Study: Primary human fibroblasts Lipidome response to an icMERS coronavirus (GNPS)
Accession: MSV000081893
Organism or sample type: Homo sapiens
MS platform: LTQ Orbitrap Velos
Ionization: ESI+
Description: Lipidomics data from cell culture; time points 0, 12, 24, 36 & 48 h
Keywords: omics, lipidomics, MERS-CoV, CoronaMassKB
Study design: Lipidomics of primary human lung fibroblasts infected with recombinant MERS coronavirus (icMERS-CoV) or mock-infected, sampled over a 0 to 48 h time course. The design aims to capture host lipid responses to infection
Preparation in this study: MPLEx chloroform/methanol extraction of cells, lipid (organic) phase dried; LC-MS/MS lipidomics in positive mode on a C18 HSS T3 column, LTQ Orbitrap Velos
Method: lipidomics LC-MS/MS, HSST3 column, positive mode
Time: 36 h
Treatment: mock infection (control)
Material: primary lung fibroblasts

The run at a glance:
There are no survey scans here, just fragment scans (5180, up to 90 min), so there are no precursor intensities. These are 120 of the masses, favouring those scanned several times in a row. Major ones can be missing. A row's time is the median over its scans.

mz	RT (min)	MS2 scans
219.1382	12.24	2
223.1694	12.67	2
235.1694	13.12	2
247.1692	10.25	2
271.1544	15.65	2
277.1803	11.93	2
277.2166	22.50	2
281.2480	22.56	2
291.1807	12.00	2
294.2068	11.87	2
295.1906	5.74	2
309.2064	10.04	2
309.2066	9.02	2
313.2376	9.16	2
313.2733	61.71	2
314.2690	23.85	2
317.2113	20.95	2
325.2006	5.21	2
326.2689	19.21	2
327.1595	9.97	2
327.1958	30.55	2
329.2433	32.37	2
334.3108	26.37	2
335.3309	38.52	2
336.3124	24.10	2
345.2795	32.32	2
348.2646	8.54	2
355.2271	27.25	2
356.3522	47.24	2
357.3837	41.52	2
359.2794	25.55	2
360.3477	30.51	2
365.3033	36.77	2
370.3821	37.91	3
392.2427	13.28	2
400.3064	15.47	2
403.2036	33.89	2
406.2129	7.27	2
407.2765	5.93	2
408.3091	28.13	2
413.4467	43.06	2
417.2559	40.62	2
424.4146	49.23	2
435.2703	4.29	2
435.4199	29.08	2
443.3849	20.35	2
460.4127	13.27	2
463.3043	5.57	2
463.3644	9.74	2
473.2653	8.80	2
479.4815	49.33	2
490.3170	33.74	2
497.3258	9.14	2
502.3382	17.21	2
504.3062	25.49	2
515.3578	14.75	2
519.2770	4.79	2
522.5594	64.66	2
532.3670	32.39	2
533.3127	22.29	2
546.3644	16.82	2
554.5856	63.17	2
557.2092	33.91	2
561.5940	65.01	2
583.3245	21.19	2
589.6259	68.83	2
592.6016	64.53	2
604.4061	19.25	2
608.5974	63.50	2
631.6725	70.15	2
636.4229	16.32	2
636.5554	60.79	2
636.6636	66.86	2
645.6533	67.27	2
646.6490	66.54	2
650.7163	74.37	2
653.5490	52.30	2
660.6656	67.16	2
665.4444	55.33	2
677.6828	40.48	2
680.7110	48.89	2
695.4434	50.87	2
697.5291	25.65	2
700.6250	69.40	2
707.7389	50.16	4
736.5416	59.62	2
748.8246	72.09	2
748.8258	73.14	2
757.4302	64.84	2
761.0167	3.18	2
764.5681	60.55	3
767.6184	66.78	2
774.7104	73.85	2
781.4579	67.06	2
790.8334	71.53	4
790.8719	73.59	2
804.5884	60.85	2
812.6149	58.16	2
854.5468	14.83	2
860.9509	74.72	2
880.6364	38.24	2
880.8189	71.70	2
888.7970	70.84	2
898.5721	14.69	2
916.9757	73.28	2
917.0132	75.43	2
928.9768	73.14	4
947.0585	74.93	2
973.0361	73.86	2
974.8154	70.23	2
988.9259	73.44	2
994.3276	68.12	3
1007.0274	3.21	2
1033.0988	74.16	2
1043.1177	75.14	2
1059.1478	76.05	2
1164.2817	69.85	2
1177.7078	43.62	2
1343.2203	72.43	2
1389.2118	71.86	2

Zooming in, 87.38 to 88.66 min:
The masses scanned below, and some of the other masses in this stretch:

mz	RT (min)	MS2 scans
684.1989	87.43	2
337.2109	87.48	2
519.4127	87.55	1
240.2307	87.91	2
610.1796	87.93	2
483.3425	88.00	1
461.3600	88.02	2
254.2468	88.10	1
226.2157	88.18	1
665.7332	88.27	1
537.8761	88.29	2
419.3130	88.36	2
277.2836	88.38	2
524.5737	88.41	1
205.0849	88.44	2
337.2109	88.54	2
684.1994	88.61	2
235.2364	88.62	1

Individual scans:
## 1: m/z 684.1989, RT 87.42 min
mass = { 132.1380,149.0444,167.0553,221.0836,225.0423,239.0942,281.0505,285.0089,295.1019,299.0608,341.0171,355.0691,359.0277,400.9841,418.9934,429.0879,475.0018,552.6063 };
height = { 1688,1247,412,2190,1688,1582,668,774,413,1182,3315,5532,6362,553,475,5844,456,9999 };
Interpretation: Reads as siloxane background ion.

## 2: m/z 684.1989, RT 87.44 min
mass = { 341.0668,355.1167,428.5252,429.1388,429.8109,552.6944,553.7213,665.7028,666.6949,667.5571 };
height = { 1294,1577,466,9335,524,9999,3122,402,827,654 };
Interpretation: Reads as siloxane background ion. A better scan would help confirm this.

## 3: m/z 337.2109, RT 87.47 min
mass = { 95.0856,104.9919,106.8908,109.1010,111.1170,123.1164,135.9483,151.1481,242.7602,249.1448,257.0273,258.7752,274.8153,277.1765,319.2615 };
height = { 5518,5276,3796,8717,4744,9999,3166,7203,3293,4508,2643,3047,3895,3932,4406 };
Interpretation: Ion formula probably C18H29N2O4+.
Peak formulas, by exact mass: 95.0856 C7H11+; 109.1010 C8H13+; 111.1170 C8H15+; 123.1164 C9H15+; 151.1481 C11H19+

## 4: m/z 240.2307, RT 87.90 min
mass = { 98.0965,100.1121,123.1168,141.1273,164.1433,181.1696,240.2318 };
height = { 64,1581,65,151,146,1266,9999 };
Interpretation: Ion formula probably C15H30NO+.
Peak formulas, by exact mass: 98.0965 C6H12N+; 100.1121 C6H14N+; 123.1168 C9H15+; 141.1273 C9H17O+ loss of C6H13N; 240.2318 C15H30NO+ precursor

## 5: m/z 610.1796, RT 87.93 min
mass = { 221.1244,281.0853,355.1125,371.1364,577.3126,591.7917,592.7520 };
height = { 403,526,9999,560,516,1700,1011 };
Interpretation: Reads as siloxane background ion. A better scan would help confirm this.

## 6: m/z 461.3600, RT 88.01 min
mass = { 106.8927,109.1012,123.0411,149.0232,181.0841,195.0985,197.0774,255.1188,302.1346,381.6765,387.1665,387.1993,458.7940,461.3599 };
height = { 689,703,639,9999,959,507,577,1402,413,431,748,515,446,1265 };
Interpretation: Likely formula C29H48O4 ([M+H]+, ion C29H49O4+). Class: Benzene and substituted derivatives.
Peak formulas, by exact mass: 109.1012 C8H13+; 149.0232 C8H5O3+; 461.3599 C29H49O4+ precursor
Possible structures for C29H48O4 [M+H]+ (probability): 1-O-decyl 2-O-undecyl benzene-1,2-dicarboxylate, CCCCCCCCCCCOC(=O)c1ccccc1C(=O)OCCCCCCCCCC, p=20%; 2-henicosoxycarbonylbenzoic acid, CCCCCCCCCCCCCCCCCCCCCOC(=O)c1ccccc1C(=O)O, p=7%; something else, p=73%

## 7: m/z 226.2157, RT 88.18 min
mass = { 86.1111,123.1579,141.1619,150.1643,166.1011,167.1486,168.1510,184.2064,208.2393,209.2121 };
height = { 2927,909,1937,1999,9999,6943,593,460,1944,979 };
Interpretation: Ion formula probably C14H28NO+. A better scan would help confirm this. Much of the strong signal is not assigned to this ion.

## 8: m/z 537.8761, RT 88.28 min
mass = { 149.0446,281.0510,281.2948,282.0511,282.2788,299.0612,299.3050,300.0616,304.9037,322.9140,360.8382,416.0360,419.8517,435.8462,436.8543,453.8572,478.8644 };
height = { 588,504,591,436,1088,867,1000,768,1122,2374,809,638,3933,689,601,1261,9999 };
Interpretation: Reads as inorganic or metal-containing ion.

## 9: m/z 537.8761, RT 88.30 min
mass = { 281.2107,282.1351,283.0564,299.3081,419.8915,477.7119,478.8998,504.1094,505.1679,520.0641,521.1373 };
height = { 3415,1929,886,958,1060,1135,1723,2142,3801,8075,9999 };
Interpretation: Reads as inorganic or metal-containing ion. A better scan would help confirm this.

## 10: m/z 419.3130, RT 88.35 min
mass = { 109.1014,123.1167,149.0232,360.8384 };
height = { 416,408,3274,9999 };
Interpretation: Likely formula C26H42O4 ([M+H]+, ion C26H43O4+). Much of the strong signal is not assigned to this ion.

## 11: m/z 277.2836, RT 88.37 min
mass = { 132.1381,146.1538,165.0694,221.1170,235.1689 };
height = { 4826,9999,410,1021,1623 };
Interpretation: By mass alone: 146.1538 C8H20NO+, 132.1381 C7H18NO+.

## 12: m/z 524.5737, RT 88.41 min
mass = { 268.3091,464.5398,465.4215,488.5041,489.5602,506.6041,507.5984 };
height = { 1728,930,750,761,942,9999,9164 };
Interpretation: Ion formula probably C35H74NO+. A better scan would help confirm this.

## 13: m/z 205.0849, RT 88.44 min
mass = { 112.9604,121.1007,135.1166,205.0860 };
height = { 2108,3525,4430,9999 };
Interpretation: Ion formula probably C12H13O3+. A better scan would help confirm this.

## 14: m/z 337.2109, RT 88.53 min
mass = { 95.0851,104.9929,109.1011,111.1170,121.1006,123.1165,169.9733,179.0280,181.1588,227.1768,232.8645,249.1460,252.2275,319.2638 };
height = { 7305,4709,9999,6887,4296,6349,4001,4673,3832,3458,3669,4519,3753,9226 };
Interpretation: Ion formula probably C18H29N2O4+.
Peak formulas, by exact mass: 95.0851 C7H11+; 109.1011 C8H13+; 111.1170 C8H15+; 121.1006 C9H13+; 123.1165 C9H15+; 181.1588 C12H21O+; 227.1768 C12H23N2O2+

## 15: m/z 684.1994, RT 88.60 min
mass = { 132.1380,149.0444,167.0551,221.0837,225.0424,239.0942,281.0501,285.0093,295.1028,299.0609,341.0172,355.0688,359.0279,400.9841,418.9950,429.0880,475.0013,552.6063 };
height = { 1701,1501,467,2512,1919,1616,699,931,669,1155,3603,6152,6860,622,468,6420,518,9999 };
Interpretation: Reads as siloxane background ion.

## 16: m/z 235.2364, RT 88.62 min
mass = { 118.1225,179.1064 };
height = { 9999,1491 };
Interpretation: Ion formula probably C12H31N2O2+. This spectrum alone may not be enough to confirm it.
Peak formulas, by exact mass: 118.1225 C6H16NO+

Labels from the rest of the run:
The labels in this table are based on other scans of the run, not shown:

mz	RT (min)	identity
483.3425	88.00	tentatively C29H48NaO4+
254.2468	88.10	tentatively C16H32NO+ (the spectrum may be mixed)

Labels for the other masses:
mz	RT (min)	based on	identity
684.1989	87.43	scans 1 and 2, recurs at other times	probably a siloxane background ion (perhaps background, or a peak's tail)
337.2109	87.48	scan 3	tentatively C18H29N2O4+
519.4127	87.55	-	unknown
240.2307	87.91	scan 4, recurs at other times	tentatively C15H30NO+ (perhaps background, or a peak's tail)
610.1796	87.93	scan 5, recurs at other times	probably a siloxane background ion (perhaps background, or a peak's tail)
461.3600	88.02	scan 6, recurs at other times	probably C29H48O4 [M+H]+ (perhaps background, or a peak's tail)
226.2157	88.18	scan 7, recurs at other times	tentatively C14H28NO+ (the spectrum may be mixed) (perhaps background, or a peak's tail)
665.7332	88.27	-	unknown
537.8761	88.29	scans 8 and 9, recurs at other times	probably an inorganic or metal-containing ion (perhaps background, or a peak's tail)
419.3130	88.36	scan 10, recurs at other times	probably C26H42O4 [M+H]+ (the spectrum may be mixed) (perhaps background, or a peak's tail)
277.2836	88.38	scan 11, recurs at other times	unknown (perhaps background, or a peak's tail)
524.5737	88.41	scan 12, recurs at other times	tentatively C35H74NO+ (perhaps background, or a peak's tail)
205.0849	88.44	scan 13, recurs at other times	tentatively C12H13O3+ (perhaps background, or a peak's tail)
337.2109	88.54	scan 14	tentatively C18H29N2O4+
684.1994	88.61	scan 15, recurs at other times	probably a siloxane background ion (perhaps background, or a peak's tail)
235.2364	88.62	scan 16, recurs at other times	tentatively C12H31N2O2+ (perhaps background, or a peak's tail)